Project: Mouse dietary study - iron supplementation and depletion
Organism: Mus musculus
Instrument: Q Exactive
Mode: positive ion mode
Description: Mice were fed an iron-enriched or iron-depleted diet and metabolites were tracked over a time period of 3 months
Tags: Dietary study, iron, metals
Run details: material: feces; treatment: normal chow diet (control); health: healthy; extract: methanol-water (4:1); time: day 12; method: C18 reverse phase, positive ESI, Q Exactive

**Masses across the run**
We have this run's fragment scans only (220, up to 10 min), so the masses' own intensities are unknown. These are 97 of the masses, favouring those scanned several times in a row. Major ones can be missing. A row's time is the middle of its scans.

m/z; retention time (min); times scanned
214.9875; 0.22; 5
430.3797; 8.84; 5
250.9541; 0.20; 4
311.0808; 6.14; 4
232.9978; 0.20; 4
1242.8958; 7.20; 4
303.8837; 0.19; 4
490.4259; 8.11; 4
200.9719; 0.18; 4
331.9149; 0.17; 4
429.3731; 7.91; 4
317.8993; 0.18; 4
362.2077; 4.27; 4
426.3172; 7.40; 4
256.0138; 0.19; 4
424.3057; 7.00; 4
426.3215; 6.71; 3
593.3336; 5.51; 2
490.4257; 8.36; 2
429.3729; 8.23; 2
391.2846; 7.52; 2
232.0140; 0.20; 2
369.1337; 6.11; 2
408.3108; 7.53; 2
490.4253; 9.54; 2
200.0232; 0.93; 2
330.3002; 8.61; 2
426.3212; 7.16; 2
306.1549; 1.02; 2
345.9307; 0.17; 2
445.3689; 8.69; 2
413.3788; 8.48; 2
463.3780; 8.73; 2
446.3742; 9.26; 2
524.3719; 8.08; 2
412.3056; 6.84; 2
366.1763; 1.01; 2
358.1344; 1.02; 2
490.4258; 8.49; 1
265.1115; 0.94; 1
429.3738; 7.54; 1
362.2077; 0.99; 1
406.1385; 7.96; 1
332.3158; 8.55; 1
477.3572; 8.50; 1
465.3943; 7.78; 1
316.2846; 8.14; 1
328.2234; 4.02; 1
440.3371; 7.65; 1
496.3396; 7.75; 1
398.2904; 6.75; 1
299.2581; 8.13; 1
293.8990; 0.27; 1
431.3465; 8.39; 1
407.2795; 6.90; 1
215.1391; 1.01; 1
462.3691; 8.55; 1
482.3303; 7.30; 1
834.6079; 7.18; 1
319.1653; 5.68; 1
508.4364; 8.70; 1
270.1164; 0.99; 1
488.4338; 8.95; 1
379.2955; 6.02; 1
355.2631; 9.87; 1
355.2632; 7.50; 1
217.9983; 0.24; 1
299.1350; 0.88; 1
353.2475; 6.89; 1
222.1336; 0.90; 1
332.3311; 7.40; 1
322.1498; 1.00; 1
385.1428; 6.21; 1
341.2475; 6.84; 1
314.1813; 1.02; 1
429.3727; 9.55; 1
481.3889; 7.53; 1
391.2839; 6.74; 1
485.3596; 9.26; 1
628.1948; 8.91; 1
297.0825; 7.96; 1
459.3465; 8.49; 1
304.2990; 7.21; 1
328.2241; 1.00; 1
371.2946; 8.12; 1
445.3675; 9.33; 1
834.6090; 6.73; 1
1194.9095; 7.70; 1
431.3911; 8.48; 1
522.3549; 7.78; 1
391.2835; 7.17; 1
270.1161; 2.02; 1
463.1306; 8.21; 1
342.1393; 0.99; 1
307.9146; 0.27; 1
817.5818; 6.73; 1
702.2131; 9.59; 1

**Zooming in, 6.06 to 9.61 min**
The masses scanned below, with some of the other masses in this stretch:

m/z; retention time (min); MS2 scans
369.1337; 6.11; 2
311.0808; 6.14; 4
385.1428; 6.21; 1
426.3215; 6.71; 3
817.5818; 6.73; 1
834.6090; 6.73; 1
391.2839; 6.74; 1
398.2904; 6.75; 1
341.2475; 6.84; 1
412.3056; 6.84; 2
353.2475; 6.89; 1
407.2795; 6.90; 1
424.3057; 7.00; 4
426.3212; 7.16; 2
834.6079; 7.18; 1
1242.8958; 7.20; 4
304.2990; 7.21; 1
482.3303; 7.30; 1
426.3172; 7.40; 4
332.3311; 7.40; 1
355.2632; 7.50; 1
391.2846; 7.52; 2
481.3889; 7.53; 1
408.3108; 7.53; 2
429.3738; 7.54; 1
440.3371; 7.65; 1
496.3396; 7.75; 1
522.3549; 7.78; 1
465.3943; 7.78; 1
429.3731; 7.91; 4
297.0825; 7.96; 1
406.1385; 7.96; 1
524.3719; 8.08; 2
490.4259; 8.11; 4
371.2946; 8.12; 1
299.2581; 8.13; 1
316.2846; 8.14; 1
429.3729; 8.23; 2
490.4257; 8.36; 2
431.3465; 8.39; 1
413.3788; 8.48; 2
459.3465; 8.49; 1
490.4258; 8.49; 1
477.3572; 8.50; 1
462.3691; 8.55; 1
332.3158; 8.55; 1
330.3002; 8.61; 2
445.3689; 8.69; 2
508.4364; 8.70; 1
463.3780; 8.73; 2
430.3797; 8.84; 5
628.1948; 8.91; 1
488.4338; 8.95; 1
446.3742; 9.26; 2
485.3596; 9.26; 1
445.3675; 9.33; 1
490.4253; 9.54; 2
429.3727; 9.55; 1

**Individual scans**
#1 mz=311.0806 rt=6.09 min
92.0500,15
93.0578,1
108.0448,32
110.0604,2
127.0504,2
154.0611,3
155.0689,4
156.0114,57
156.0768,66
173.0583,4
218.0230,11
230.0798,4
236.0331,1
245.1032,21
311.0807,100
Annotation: [M+H]+, C12H14N4O4S, COc1cc(NS(=O)(=O)c2ccc(N)cc2)nc(OC)n1, Sulfadimethoxine [level 2]. Class: Benzenoids > Benzene and substituted derivatives.
Fragment ions:
m/z 92.0500 C6H6N+ (piece *c1ccc(N)cc1)
m/z 108.0448 C6H6NO+
m/z 110.0604 C6H8NO+
m/z 127.0504 C5H7N2O2+
m/z 154.0611 C6H8N3O2+ (piece *Nc1cc(OC)nc(OC)n1)
m/z 156.0114 C6H6NO2S+ (piece *S(=O)(=O)c1ccc(N)cc1)
m/z 156.0768 C6H10N3O2+ (piece *Nc1cc(OC)nc(OC)n1)
m/z 218.0230 C6H8N3O4S+ (piece *S(=O)(=O)Nc1cc(OC)nc(OC)n1)
m/z 245.1032 C12H13N4O2+ (H2O2S lost)
m/z 311.0807 precursor

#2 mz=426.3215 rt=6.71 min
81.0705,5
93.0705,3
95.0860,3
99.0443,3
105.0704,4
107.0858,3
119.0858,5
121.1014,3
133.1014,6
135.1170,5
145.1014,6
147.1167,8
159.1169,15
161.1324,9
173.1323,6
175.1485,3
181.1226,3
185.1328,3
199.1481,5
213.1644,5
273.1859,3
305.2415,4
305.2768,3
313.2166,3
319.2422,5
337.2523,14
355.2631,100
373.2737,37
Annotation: C24H40O5, seen as [M+NH4]+. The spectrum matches cholic acid, CC(CCC(=O)O)C1CCC2C3C(O)CC4CC(O)CCC4(C)C3CC(O)C12C (MSI level 2). Class: Lipids and lipid-like molecules / Steroids and steroid derivatives.
Fragment ions:
m/z 81.0705 C6H9+
m/z 93.0705 C7H9+
m/z 95.0860 C7H11+
m/z 99.0443 C5H7O2+
m/z 105.0704 C8H9+
m/z 107.0858 C8H11+
m/z 119.0858 C9H11+
m/z 121.1014 C9H13+
m/z 133.1014 C10H13+
m/z 135.1170 C10H15+
m/z 145.1014 C11H13+
m/z 147.1167 C11H15+
m/z 159.1169 C12H15+
m/z 161.1324 C12H17+
m/z 173.1323 C13H17+
m/z 175.1485 C13H19+
m/z 181.1226 C11H17O2+
m/z 185.1328 C14H17+
m/z 199.1481 C15H19+
m/z 213.1644 C16H21+
m/z 313.2166 C21H29O2+
m/z 337.2523 C24H33O+
m/z 355.2631 C24H35O2+
m/z 373.2737 C24H37O3+ (2 H2O + NH3 lost)

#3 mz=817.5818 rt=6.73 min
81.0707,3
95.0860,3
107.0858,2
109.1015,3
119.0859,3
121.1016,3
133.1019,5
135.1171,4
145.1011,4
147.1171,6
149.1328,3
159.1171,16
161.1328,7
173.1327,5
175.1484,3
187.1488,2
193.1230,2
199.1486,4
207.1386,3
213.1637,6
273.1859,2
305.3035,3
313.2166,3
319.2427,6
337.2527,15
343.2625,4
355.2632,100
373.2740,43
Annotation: Appears at about the same time as scan 2, and together they fit one molecule, C24H40O5, as [M+NH4]+ there and [2M+H]+ here. So this ion is probably C48H81O10+.
Fragment ions:
m/z 133.1019 C10H13+
m/z 135.1171 C10H15+
m/z 145.1011 C11H13+
m/z 147.1171 C11H15+
m/z 159.1171 C12H15+
m/z 161.1328 C12H17+
m/z 173.1327 C13H17+
m/z 213.1637 C16H21+
m/z 319.2427 C24H31+
m/z 337.2527 C24H33O+
m/z 355.2632 C24H35O2+
m/z 373.2740 C24H37O3+

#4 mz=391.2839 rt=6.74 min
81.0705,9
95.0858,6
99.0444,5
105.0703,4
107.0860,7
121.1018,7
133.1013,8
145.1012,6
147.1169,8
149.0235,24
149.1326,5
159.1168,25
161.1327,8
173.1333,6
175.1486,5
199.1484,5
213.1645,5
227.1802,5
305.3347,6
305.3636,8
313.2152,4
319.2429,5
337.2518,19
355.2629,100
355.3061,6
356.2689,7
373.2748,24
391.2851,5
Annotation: Elutes with scan 2, and together they fit one molecule, C24H40O5, as [M+NH4]+ there and [M+H-H2O]+ here. So this ion is probably C24H39O4+.
Fragment ions:
m/z 81.0705 C6H9+
m/z 95.0858 C7H11+
m/z 99.0444 C5H7O2+
m/z 105.0703 C8H9+
m/z 107.0860 C8H11+
m/z 121.1018 C9H13+
m/z 133.1013 C10H13+
m/z 145.1012 C11H13+
m/z 147.1169 C11H15+
m/z 149.0235 C8H5O3+
m/z 149.1326 C11H17+
m/z 159.1168 C12H15+
m/z 161.1327 C12H17+
m/z 173.1333 C13H17+
m/z 175.1486 C13H19+
m/z 199.1484 C15H19+
m/z 213.1645 C16H21+
m/z 227.1802 C17H23+
m/z 319.2429 C24H31+
m/z 337.2518 C24H33O+ (3 H2O lost)
m/z 355.2629 C24H35O2+ (2 H2O lost)
m/z 373.2748 C24H37O3+ (H2O lost)
m/z 391.2851 precursor

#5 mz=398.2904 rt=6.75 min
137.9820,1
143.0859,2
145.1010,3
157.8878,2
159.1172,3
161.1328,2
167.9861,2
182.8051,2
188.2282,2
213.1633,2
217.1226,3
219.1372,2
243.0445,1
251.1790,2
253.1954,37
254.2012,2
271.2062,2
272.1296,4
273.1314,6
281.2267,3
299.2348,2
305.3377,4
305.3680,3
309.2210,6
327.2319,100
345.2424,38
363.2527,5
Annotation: Likely formula C22H36O5 ([M+NH4]+, ion C22H40NO5+). (p = 0.94). Likely class: Steroids and steroid derivatives.
Fragment ions:
m/z 253.1954 C19H25+
m/z 309.2210 C22H29O+
m/z 327.2319 C22H31O2+
m/z 345.2424 C22H33O3+ (2 H2O + NH3 lost)
m/z 363.2527 C22H35O4+ (H2O + NH3 lost)
Ranked candidates for C22H36O5 [M+NH4]+:
Bisnorcholic acid, CC(C(=O)O)C1CCC2C3C(O)CC4CC(O)CCC4(C)C3CC(O)C12C, p=0.40
Dinoravicholic acid, CC(C(=O)O)C1C(O)CC2C3C(O)CC4CC(O)CCC4(C)C3CCC21C, p=0.08
Dinorhyocholic acid, CC(C(=O)O)C1CCC2C3C(O)C(O)C4CC(O)CCC4(C)C3CCC12C, p=0.05
not listed, p=0.47

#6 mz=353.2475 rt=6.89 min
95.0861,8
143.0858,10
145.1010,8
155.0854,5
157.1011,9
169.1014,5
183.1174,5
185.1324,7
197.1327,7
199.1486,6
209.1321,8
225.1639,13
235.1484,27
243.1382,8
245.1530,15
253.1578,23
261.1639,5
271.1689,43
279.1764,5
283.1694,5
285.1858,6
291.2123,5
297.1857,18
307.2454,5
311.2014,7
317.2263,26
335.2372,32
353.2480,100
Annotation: Ion formula C24H33O2+; adduct and structure open. (p = 0.99). Likely class: Steroids and steroid derivatives.
Fragment ions:
m/z 95.0861 C7H11+
m/z 143.0858 C11H11+
m/z 145.1010 C11H13+
m/z 155.0854 C12H11+
m/z 157.1011 C12H13+
m/z 169.1014 C13H13+
m/z 183.1174 C14H15+
m/z 185.1324 C14H17+
m/z 197.1327 C15H17+
m/z 199.1486 C15H19+
m/z 209.1321 C16H17+
m/z 225.1639 C17H21+
m/z 235.1484 C18H19+
m/z 243.1382 C16H19O2+
m/z 245.1530 C16H21O2+
m/z 271.1689 C18H23O2+ (C6H10 lost)
m/z 283.1694 C19H23O2+ (C5H10 lost)
m/z 285.1858 C19H25O2+ (C5H8 lost)
m/z 291.2123 C22H27+ (C2H6O2 lost)
m/z 297.1857 C20H25O2+ (C4H8 lost)
m/z 311.2014 C21H27O2+ (C3H6 lost)
m/z 317.2263 C24H29+ (2 H2O lost)
m/z 335.2372 C24H31O+ (H2O lost)
m/z 353.2480 precursor

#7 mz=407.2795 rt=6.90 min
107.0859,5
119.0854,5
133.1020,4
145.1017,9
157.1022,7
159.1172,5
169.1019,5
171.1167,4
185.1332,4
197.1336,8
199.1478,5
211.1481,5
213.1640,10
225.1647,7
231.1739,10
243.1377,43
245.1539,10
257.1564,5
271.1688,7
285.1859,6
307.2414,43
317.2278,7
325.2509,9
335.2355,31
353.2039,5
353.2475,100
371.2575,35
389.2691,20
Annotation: [M+H]+ of 3-alpha-7-beta-12-keto (C24H38O5); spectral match. CC(CCC(=O)O)C1CCC2C3C(O)CC4CC(O)CCC4(C)C3CC(=O)C12C. Belongs to Lipids and lipid-like molecules > Steroids and steroid derivatives.
Fragment ions:
m/z 107.0859 C8H11+
m/z 119.0854 C9H11+
m/z 133.1020 C10H13+
m/z 145.1017 C11H13+
m/z 157.1022 C12H13+
m/z 159.1172 C12H15+
m/z 169.1019 C13H13+
m/z 171.1167 C13H15+
m/z 185.1332 C14H17+
m/z 197.1336 C15H17+
m/z 199.1478 C15H19+
m/z 211.1481 C16H19+
m/z 213.1640 C16H21+
m/z 231.1739 C16H23O+
m/z 245.1539 C16H21O2+
m/z 307.2414 C23H31+
m/z 317.2278 C24H29+
m/z 353.2475 C24H33O2+ (3 H2O lost)
m/z 371.2575 C24H35O3+ (2 H2O lost)
m/z 389.2691 C24H37O4+ (H2O lost)

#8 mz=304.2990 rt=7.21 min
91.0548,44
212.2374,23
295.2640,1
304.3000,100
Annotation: Ion formula C21H38N+; adduct and structure open. (p = 1.00). Likely class: Benzene and substituted derivatives.
Fragment ions:
m/z 91.0548 C7H7+
m/z 212.2374 C14H30N+ (C7H8 lost)
m/z 304.3000 precursor

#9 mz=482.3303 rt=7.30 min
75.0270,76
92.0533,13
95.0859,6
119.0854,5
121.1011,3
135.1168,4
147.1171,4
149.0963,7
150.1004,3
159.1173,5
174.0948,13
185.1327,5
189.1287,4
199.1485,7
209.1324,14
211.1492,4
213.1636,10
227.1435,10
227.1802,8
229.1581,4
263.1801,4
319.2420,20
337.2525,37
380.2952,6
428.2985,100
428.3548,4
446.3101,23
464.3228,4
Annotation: Level 3: related to the [M+H]+ ion of Met-CA, CSCCC(NC(=O)CCC(C)C1CCC2C3C(O)CC4CC(O)CCC4(C)C3CC(O)C12C)C(=O)O, with -C2H2O2 (-58.0055 Da). That gives C27H47NO4S ([M+H]+). The link is tentative.
Fragment ions:
m/z 75.0270 C3H7S+
m/z 92.0533 C3H10NS+
m/z 95.0859 C7H11+
m/z 119.0854 C9H11+
m/z 121.1011 C9H13+
m/z 135.1168 C10H15+
m/z 147.1171 C11H15+
m/z 159.1173 C12H15+
m/z 174.0948 C8H16NOS+
m/z 185.1327 C14H17+
m/z 199.1485 C15H19+
m/z 209.1324 C16H17+
m/z 211.1492 C16H19+
m/z 213.1636 C16H21+
m/z 227.1435 C16H19O+
m/z 227.1802 C17H23+
m/z 229.1581 C16H21O+
m/z 263.1801 C20H23+
m/z 319.2420 C24H31+
m/z 337.2525 C24H33O+
m/z 380.2952 C26H38NO+
m/z 428.2985 C27H42NOS+ (3 H2O lost)
m/z 446.3101 C27H44NO2S+ (2 H2O lost)

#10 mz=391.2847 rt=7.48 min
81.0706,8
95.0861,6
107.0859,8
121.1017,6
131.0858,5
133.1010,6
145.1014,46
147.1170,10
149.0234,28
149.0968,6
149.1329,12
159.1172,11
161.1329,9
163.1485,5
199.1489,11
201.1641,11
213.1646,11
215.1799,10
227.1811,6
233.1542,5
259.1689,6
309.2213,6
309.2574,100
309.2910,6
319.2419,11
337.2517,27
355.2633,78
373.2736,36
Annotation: Neutral formula C24H38O4 ([M+H]+); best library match 12-Ketolithocholic acid, SMILES CC(CCC(=O)O)C1CCC2C3CCC4CC(O)CCC4(C)C3CC(=O)C12C. Class: Steroids and steroid derivatives.
Fragment ions:
m/z 81.0706 C6H9+
m/z 95.0861 C7H11+
m/z 107.0859 C8H11+
m/z 121.1017 C9H13+
m/z 133.1010 C10H13+
m/z 145.1014 C11H13+
m/z 147.1170 C11H15+
m/z 149.0234 C8H5O3+
m/z 149.1329 C11H17+
m/z 159.1172 C12H15+
m/z 161.1329 C12H17+
m/z 163.1485 C12H19+
m/z 199.1489 C15H19+
m/z 201.1641 C15H21+
m/z 213.1646 C16H21+
m/z 215.1799 C16H23+
m/z 233.1542 C15H21O2+
m/z 259.1689 C17H23O2+
m/z 309.2574 C23H33+
m/z 319.2419 C24H31+
m/z 337.2517 C24H33O+ (3 H2O lost)
m/z 355.2633 C24H35O2+ (2 H2O lost)
m/z 373.2736 C24H37O3+ (H2O lost)

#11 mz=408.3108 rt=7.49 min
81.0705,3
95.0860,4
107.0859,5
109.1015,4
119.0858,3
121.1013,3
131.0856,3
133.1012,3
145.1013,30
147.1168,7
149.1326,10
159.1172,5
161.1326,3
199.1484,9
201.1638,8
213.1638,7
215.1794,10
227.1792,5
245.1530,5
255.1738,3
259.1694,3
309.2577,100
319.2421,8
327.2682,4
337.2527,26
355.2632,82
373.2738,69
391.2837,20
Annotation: Appears at about the same time as scan 10, and together they fit one molecule, C24H38O4, as [M+H]+ there and [M+NH4]+ here. Formula C24H38O4, ion [M+NH4]+. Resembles 12-Ketolithocholic acid (CC(CCC(=O)O)C1CCC2C3CCC4CC(O)CCC4(C)C3CC(=O)C12C) but not peak for peak; possibly an isomer. Compound class: Lipids and lipid-like molecules > Steroids and steroid derivatives.
Fragment ions:
m/z 81.0705 C6H9+
m/z 95.0860 C7H11+
m/z 107.0859 C8H11+
m/z 109.1015 C8H13+
m/z 119.0858 C9H11+
m/z 121.1013 C9H13+
m/z 131.0856 C10H11+
m/z 133.1012 C10H13+
m/z 145.1013 C11H13+
m/z 147.1168 C11H15+
m/z 149.1326 C11H17+
m/z 159.1172 C12H15+
m/z 161.1326 C12H17+
m/z 199.1484 C15H19+
m/z 201.1638 C15H21+
m/z 213.1638 C16H21+
m/z 215.1794 C16H23+
m/z 309.2577 C23H33+
m/z 337.2527 C24H33O+
m/z 355.2632 C24H35O2+ (2 H2O + NH3 lost)
m/z 373.2738 C24H37O3+ (H2O + NH3 lost)
m/z 391.2837 C24H39O4+ (NH3 lost)

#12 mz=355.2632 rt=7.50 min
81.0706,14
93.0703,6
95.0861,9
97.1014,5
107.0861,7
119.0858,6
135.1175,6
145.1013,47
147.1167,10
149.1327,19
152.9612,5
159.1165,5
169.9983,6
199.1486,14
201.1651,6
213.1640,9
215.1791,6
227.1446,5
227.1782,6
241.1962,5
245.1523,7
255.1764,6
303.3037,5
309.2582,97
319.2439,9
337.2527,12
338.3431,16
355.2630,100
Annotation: Appears at about the same time as scan 10, and the two masses fit one molecule, C24H38O4, as [M+H]+ there and [M+H-2H2O]+ here. So this ion is probably C24H35O2+.
Fragment ions:
m/z 81.0706 C6H9+
m/z 93.0703 C7H9+
m/z 95.0861 C7H11+
m/z 97.1014 C7H13+
m/z 107.0861 C8H11+
m/z 119.0858 C9H11+
m/z 135.1175 C10H15+
m/z 145.1013 C11H13+
m/z 147.1167 C11H15+
m/z 149.1327 C11H17+
m/z 159.1165 C12H15+
m/z 199.1486 C15H19+
m/z 213.1640 C16H21+
m/z 215.1791 C16H23+
m/z 241.1962 C18H25+
m/z 309.2582 C23H33+ (CH2O2 lost)
m/z 337.2527 C24H33O+ (H2O lost)
m/z 355.2630 precursor

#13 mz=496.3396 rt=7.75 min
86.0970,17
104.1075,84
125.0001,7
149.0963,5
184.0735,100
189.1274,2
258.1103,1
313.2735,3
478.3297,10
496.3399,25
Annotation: Level 3: LPC 16:0 | C24H50NO7P | [M+H]+.
Fragment ions:
m/z 86.0970 C5H12N+
m/z 104.1075 C5H14NO+
m/z 125.0001 C2H6O4P+
m/z 149.0963 C10H13O+
m/z 184.0735 C5H15NO4P+
m/z 478.3297 C24H49NO6P+ (H2O lost)
m/z 496.3399 precursor

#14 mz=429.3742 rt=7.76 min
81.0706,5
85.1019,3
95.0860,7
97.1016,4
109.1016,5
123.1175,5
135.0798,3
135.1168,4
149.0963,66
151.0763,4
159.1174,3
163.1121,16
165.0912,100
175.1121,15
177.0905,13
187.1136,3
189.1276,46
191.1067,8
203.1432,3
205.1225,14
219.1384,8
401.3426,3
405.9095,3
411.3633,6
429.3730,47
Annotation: Ion formula C29H49O2+; adduct and structure open. (p = 0.99). Likely class: Prenol lipids.
Fragment ions:
m/z 81.0706 C6H9+
m/z 95.0860 C7H11+
m/z 97.1016 C7H13+
m/z 109.1016 C8H13+
m/z 123.1175 C9H15+
m/z 149.0963 C10H13O+
m/z 163.1121 C11H15O+
m/z 165.0912 C10H13O2+
m/z 175.1121 C12H15O+
m/z 177.0905 C11H13O2+
m/z 189.1276 C13H17O+
m/z 191.1067 C12H15O2+
m/z 205.1225 C13H17O2+
m/z 219.1384 C14H19O2+
m/z 411.3633 C29H47O+ (H2O lost)
m/z 429.3730 precursor
Ranked candidates:
Cc1c(C)c2c(c(C)c1O)C=CC(C)(CCCC(C)CCCC(C)CCCC(C)C)O2 as [M+H]+, p=0.12
Tocopherylquinone, CC1=C(C)C(=O)C(CCC(C)(O)CCCC(C)CCCC(C)CCCC(C)C)=C(C)C1=O as [M+H-H2O]+, p=0.09
Cc1c(C)c2c(c(C)c1O)CCC(C)(CCCC(C)CCCC(C)CCCC(C)(C)O)O2 as [M+H-H2O]+, p=0.04
13-hydroxy-alpha-tocopherol, Cc1c(C)c2c(c(C)c1O)CCC(C)(CCCC(C)CCCC(C)CCCC(C)CO)O2 as [M+H-H2O]+, p=0.03
not listed, p=0.72

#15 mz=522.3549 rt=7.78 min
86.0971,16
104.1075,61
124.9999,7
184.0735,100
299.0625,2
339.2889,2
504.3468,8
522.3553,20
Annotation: [M+H]+ of LPC 18:1, C26H52NO7P (rule-based lipid annotation).
Fragment ions:
m/z 86.0971 C5H12N+
m/z 104.1075 C5H14NO+
m/z 124.9999 C2H6O4P+
m/z 184.0735 C5H15NO4P+
m/z 504.3468 C26H51NO6P+ (H2O lost)
m/z 522.3553 precursor

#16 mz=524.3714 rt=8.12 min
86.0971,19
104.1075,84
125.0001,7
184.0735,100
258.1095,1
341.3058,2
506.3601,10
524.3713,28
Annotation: [M+H]+ of LPC 18:0, C26H54NO7P (rule-based lipid annotation).
Fragment ions:
m/z 86.0971 C5H12N+
m/z 104.1075 C5H14NO+
m/z 125.0001 C2H6O4P+
m/z 184.0735 C5H15NO4P+
m/z 506.3601 C26H53NO6P+ (H2O lost)
m/z 524.3713 precursor

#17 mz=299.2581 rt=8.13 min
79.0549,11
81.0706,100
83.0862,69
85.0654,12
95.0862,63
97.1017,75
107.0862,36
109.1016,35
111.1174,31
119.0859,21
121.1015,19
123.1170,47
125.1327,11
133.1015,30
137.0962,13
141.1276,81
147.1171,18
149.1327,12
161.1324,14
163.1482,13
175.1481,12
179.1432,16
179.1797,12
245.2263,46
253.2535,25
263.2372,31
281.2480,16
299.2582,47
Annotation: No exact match. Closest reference: FA 18:2 ([M+H]+ 281.2475), shifted by +18.0106 (+H2O). That gives C18H35O3+. Most simply water added: a hydrated form, or a less dehydrated ion of the same compound, position undetermined. The link is tentative.
Fragment ions:
m/z 81.0706 C6H9+
m/z 83.0862 C6H11+
m/z 95.0862 C7H11+
m/z 97.1017 C7H13+
m/z 107.0862 C8H11+
m/z 109.1016 C8H13+
m/z 111.1174 C8H15+
m/z 119.0859 C9H11+
m/z 121.1015 C9H13+
m/z 123.1170 C9H15+
m/z 125.1327 C9H17+
m/z 133.1015 C10H13+
m/z 137.0962 C9H13O+
m/z 141.1276 C9H17O+
m/z 147.1171 C11H15+
m/z 149.1327 C11H17+
m/z 161.1324 C12H17+
m/z 163.1482 C12H19+
m/z 179.1797 C13H23+
m/z 245.2263 C18H29+ (3 H2O lost)
m/z 263.2372 C18H31O+ (2 H2O lost)
m/z 281.2480 C18H33O2+ (H2O lost)
m/z 299.2582 precursor

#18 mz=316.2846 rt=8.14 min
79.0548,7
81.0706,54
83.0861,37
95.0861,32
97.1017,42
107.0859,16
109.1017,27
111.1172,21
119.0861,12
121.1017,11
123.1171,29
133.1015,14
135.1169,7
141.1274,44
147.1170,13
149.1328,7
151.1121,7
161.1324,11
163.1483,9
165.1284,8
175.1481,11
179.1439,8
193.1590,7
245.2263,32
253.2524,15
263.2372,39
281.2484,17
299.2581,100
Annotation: Ion formula C18H38NO3+; adduct and structure open. (p = 1.00). Likely class: Fatty Acyls.
Fragment ions:
m/z 79.0548 C6H7+
m/z 81.0706 C6H9+
m/z 83.0861 C6H11+
m/z 95.0861 C7H11+
m/z 97.1017 C7H13+
m/z 107.0859 C8H11+
m/z 109.1017 C8H13+
m/z 111.1172 C8H15+
m/z 119.0861 C9H11+
m/z 121.1017 C9H13+
m/z 123.1171 C9H15+
m/z 133.1015 C10H13+
m/z 135.1169 C10H15+
m/z 141.1274 C9H17O+
m/z 147.1170 C11H15+
m/z 149.1328 C11H17+
m/z 151.1121 C10H15O+
m/z 161.1324 C12H17+
m/z 163.1483 C12H19+
m/z 165.1284 C11H17O+
m/z 245.2263 C18H29+
m/z 253.2524 C17H33O+ (CH5NO2 lost)
m/z 263.2372 C18H31O+ (2 H2O + NH3 lost)
m/z 281.2484 C18H33O2+ (H2O + NH3 lost)
m/z 299.2581 C18H35O3+ (NH3 lost)

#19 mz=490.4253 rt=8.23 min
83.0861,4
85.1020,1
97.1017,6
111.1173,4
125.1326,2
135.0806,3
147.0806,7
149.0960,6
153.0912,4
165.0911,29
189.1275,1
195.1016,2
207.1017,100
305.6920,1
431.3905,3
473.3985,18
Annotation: Level 2: alpha-TOCHOPHERYL ACETATE | C31H52O3 | [M+NH4]+ | CC(=O)Oc1c(C)c(C)c2c(c1C)CCC(C)(CCCC(C)CCCC(C)CCCC(C)C)O2 The spectrum does not place double bonds or branches. (Lipids and lipid-like molecules > Prenol lipids).
Fragment ions:
m/z 83.0861 C6H11+
m/z 85.1020 C6H13+
m/z 97.1017 C7H13+
m/z 111.1173 C8H15+
m/z 125.1326 C9H17+
m/z 135.0806 C9H11O+
m/z 147.0806 C10H11O+
m/z 149.0960 C10H13O+
m/z 153.0912 C9H13O2+
m/z 165.0911 C10H13O2+
m/z 189.1275 C13H17O+
m/z 195.1016 C11H15O3+
m/z 207.1017 C12H15O3+
m/z 431.3905 C29H51O2+ (C2H5NO lost)

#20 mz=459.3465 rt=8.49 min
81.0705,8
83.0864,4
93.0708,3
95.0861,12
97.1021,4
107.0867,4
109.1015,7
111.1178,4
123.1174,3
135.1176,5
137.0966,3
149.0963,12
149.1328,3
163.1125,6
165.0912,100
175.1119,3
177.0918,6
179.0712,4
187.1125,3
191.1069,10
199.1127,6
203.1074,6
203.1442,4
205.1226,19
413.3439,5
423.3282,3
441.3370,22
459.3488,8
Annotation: Ion formula C29H47O4+; adduct and structure open. (p = 1.00). Likely class: Prenol lipids.
Fragment ions:
m/z 81.0705 C6H9+
m/z 83.0864 C6H11+
m/z 95.0861 C7H11+
m/z 97.1021 C7H13+
m/z 109.1015 C8H13+
m/z 135.1176 C10H15+
m/z 149.0963 C10H13O+
m/z 163.1125 C11H15O+
m/z 165.0912 C10H13O2+
m/z 177.0918 C11H13O2+
m/z 191.1069 C12H15O2+
m/z 199.1127 C14H15O+
m/z 203.1074 C13H15O2+
m/z 205.1226 C13H17O2+
m/z 441.3370 C29H45O3+ (H2O lost)
m/z 459.3488 precursor

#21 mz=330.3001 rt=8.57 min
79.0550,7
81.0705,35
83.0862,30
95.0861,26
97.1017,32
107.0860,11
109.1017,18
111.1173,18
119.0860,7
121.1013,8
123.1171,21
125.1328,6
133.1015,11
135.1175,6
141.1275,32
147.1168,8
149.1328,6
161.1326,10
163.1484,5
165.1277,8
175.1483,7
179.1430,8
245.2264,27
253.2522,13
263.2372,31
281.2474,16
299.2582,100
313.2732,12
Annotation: Ion formula C19H40NO3+; adduct and structure open. (p = 0.98). Likely class: Fatty Acyls.
Fragment ions:
m/z 79.0550 C6H7+
m/z 81.0705 C6H9+
m/z 83.0862 C6H11+
m/z 95.0861 C7H11+
m/z 97.1017 C7H13+
m/z 107.0860 C8H11+
m/z 109.1017 C8H13+
m/z 111.1173 C8H15+
m/z 119.0860 C9H11+
m/z 121.1013 C9H13+
m/z 123.1171 C9H15+
m/z 125.1328 C9H17+
m/z 133.1015 C10H13+
m/z 135.1175 C10H15+
m/z 141.1275 C9H17O+
m/z 147.1168 C11H15+
m/z 149.1328 C11H17+
m/z 161.1326 C12H17+
m/z 163.1484 C12H19+
m/z 165.1277 C11H17O+
m/z 175.1483 C13H19+
m/z 179.1430 C12H19O+
m/z 245.2264 C18H29+
m/z 253.2522 C17H33O+ (C2H7NO2 lost)
m/z 263.2372 C18H31O+
m/z 281.2474 C18H33O2+
m/z 299.2582 C18H35O3+ (CH5N lost)
m/z 313.2732 C19H37O3+ (NH3 lost)

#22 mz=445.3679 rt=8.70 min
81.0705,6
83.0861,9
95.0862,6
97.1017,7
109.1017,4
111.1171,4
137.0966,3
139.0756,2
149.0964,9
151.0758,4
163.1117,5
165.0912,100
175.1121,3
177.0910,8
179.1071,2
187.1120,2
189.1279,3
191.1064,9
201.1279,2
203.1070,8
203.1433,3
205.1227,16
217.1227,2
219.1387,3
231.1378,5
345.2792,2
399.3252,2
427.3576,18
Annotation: Ion formula C29H49O3+; adduct and structure open. (p = 1.00). Likely class: Prenol lipids.
Fragment ions:
m/z 81.0705 C6H9+
m/z 83.0861 C6H11+
m/z 95.0862 C7H11+
m/z 97.1017 C7H13+
m/z 109.1017 C8H13+
m/z 149.0964 C10H13O+
m/z 151.0758 C9H11O2+
m/z 163.1117 C11H15O+
m/z 165.0912 C10H13O2+
m/z 177.0910 C11H13O2+
m/z 191.1064 C12H15O2+
m/z 203.1070 C13H15O2+
m/z 205.1227 C13H17O2+
m/z 231.1378 C15H19O2+
m/z 427.3576 C29H47O2+ (H2O lost)

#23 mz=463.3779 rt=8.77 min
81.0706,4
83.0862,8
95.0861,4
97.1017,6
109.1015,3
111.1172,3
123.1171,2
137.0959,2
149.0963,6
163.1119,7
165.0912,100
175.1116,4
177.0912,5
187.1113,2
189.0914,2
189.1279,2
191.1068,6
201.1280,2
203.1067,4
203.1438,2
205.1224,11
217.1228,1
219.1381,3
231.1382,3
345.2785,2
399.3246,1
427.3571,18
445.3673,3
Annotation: Likely formula C29H50O4 ([M+H]+, ion C29H51O4+). (p = 0.97). Likely class: Prenol lipids.
Fragment ions:
m/z 83.0862 C6H11+
m/z 97.1017 C7H13+
m/z 149.0963 C10H13O+
m/z 163.1119 C11H15O+
m/z 165.0912 C10H13O2+
m/z 177.0912 C11H13O2+
m/z 191.1068 C12H15O2+
m/z 203.1067 C13H15O2+
m/z 205.1224 C13H17O2+
m/z 427.3571 C29H47O2+ (2 H2O lost)
Ranked candidates for C29H50O4 [M+H]+:
Cc1c(C)c2c(c(C)c1O)CCC(C)(CCCC(C)CCCC(C)(O)CCCC(C)(C)O)O2, p=0.24
Cc1c(C)c2c(c(C)c1O)CCC(C)(CCCC(C)CC(O)CC(C)CCCC(C)(C)O)O2, p=0.09
not listed, p=0.67

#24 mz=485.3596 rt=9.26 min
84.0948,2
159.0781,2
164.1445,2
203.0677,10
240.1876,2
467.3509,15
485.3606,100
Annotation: Best ion formula, uncertain: C29H50NaO4+. (p = 0.50).
Fragment ions:
m/z 159.0781 C9H12NaO+
m/z 203.0677 C10H12NaO3+
m/z 240.1876 C18H24+•
m/z 467.3509 C29H48NaO3+ (H2O lost)
m/z 485.3606 precursor

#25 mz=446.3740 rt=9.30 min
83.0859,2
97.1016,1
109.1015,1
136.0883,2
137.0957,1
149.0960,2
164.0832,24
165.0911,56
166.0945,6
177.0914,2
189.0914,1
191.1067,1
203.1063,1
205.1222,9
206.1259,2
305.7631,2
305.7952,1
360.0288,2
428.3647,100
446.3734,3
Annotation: Ion C27H48N3O2+; neutral C27H47N3O2, RDBE 6; structure open.
Fragment ions:
m/z 164.0832 C10H12O2+•
m/z 165.0911 C10H13O2+
m/z 205.1222 C13H17O2+
m/z 428.3647 C27H46N3O+ (H2O lost)
m/z 446.3734 precursor

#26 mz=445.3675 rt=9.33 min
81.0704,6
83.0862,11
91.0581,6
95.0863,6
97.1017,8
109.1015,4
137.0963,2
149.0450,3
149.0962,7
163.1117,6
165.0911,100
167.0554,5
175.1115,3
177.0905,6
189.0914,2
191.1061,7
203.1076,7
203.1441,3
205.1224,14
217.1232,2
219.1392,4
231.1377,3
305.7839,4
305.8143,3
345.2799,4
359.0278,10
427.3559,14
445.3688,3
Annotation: Ion formula C29H49O3+; adduct and structure open. (p = 1.00). Likely class: Prenol lipids.
Fragment ions:
m/z 81.0704 C6H9+
m/z 83.0862 C6H11+
m/z 95.0863 C7H11+
m/z 97.1017 C7H13+
m/z 149.0962 C10H13O+
m/z 163.1117 C11H15O+
m/z 165.0911 C10H13O2+
m/z 177.0905 C11H13O2+
m/z 191.1061 C12H15O2+
m/z 203.1076 C13H15O2+
m/z 205.1224 C13H17O2+
m/z 427.3559 C29H47O2+ (H2O lost)
m/z 445.3688 precursor

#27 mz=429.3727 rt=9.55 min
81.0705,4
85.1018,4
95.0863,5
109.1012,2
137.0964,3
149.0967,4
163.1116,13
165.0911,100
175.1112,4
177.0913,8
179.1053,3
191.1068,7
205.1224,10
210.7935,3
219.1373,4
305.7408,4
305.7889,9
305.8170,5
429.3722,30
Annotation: Ion formula C29H49O2+; adduct and structure open. (p = 0.98). Likely class: Prenol lipids.
Fragment ions:
m/z 95.0863 C7H11+
m/z 163.1116 C11H15O+
m/z 165.0911 C10H13O2+
m/z 177.0913 C11H13O2+
m/z 191.1068 C12H15O2+
m/z 205.1224 C13H17O2+
m/z 219.1373 C14H19O2+
m/z 429.3722 precursor

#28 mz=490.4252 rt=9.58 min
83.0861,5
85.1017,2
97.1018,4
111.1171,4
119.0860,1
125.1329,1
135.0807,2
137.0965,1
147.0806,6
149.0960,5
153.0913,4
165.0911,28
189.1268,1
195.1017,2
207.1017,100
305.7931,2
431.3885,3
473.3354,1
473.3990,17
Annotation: Formula C31H52O3, ion [M+NH4]+. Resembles alpha-TOCHOPHERYL ACETATE (CC(C)CCCC(C)CCCC(C)CCCC1(C)CCc2c(C)c(OC(C)=O)c(C)c(C)c2O1) but not peak for peak; possibly an isomer. Chain isomers are possible. Compound class: Lipids and lipid-like molecules / Prenol lipids.
Fragment ions:
m/z 83.0861 C6H11+
m/z 85.1017 C6H13+
m/z 97.1018 C7H13+
m/z 111.1171 C8H15+
m/z 125.1329 C9H17+
m/z 135.0807 C9H11O+
m/z 147.0806 C10H11O+
m/z 149.0960 C10H13O+
m/z 153.0913 C9H13O2+
m/z 165.0911 C10H13O2+
m/z 189.1268 C13H17O+
m/z 195.1017 C11H15O3+
m/z 207.1017 C12H15O3+
m/z 431.3885 C29H51O2+ (C2H5NO lost)

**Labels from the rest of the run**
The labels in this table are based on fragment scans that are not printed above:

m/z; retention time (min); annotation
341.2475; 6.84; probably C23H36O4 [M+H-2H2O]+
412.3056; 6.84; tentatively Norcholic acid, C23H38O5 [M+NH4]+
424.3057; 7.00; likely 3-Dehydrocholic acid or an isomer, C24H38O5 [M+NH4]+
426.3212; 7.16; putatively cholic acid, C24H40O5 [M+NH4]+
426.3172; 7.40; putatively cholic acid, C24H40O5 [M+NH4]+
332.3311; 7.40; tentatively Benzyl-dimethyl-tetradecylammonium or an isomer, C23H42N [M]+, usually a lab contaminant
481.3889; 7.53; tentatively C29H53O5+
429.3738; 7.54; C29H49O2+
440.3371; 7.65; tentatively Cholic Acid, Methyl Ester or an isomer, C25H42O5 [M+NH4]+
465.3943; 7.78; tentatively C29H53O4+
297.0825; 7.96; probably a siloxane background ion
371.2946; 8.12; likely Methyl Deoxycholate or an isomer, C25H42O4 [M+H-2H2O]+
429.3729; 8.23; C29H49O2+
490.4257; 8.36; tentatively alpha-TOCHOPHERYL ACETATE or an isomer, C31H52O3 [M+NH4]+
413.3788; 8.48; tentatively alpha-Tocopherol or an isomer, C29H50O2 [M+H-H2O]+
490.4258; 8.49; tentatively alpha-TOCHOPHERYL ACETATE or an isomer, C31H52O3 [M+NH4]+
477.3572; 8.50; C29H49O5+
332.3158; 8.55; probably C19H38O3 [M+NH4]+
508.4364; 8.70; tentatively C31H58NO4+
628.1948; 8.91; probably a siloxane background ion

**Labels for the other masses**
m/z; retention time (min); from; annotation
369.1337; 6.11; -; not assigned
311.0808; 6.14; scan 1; putatively Sulfadimethoxine, C12H14N4O4S [M+H]+, often an added standard
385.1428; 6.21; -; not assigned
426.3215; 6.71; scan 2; putatively cholic acid, C24H40O5 [M+NH4]+
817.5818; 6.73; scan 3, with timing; probably [2M+H]+ of the molecule that gives 426.3215 (putatively cholic acid)
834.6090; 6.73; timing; probably [2M+NH4]+ of the molecule that gives 426.3215 (putatively cholic acid)
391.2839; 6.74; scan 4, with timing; probably [M+H-H2O]+ of the molecule that gives 426.3215 (putatively cholic acid)
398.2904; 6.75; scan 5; probably C22H36O5 [M+NH4]+
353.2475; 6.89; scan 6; C24H33O2+
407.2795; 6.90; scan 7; putatively 3-alpha-7-beta-12-keto, C24H38O5 [M+H]+
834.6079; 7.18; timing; probably [2M+NH4]+ of the molecule that gives 426.3212 (putatively cholic acid)
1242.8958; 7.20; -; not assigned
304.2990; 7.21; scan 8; C21H38N+
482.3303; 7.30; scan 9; probably C27H47NO4S [M+H]+
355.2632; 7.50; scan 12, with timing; probably [M+H-2H2O]+ of the molecule that gives 391.2846 (putatively 12-Ketolithocholic acid)
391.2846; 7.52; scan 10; putatively 12-Ketolithocholic acid, C24H38O4 [M+H]+
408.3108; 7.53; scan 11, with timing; probably [M+NH4]+ of the molecule that gives 391.2846 (putatively 12-Ketolithocholic acid)
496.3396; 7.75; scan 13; LPC 16:0, C24H50NO7P [M+H]+
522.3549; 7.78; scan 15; LPC 18:1, C26H52NO7P [M+H]+
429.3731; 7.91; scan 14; C29H49O2+
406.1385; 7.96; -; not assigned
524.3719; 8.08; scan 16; LPC 18:0, C26H54NO7P [M+H]+
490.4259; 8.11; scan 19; putatively alpha-TOCHOPHERYL ACETATE or an isomer, C31H52O3 [M+NH4]+
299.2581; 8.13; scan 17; C18H35O3+
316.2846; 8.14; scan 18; C18H38NO3+
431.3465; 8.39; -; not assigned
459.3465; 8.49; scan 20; C29H47O4+
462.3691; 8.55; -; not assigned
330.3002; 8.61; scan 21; C19H40NO3+
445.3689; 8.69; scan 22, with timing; probably [M+H-H2O]+ of the molecule that gives 463.3780 (C29H50O4)
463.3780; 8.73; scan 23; probably C29H50O4 [M+H]+
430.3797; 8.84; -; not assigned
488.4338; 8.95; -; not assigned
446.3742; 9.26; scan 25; C27H48N3O2+
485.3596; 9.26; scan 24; tentatively C29H50NaO4+
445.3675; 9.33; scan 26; C29H49O3+
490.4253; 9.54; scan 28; tentatively alpha-TOCHOPHERYL ACETATE or an isomer, C31H52O3 [M+NH4]+
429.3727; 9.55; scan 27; C29H49O2+

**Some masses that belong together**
- At 6.71 min, 4 masses probably come from one molecule, putatively cholic acid (C24H40O5): 426.3215 [M+NH4]+, 391.2839 [M+H-H2O]+, 817.5818 [2M+H]+ and 834.6090 [2M+NH4]+.
- At 7.16 min, 2 masses probably come from one molecule, putatively cholic acid (C24H40O5): 426.3212 [M+NH4]+ and 834.6079 [2M+NH4]+.
- At 7.52 min, 3 masses probably come from one molecule, putatively 12-Ketolithocholic acid (C24H38O4): 391.2846 [M+H]+, 408.3108 [M+NH4]+ and 355.2632 [M+H-2H2O]+.
- At 8.73 min, 2 masses probably come from one molecule, C29H50O4: 463.3780 [M+H]+ and 445.3689 [M+H-H2O]+.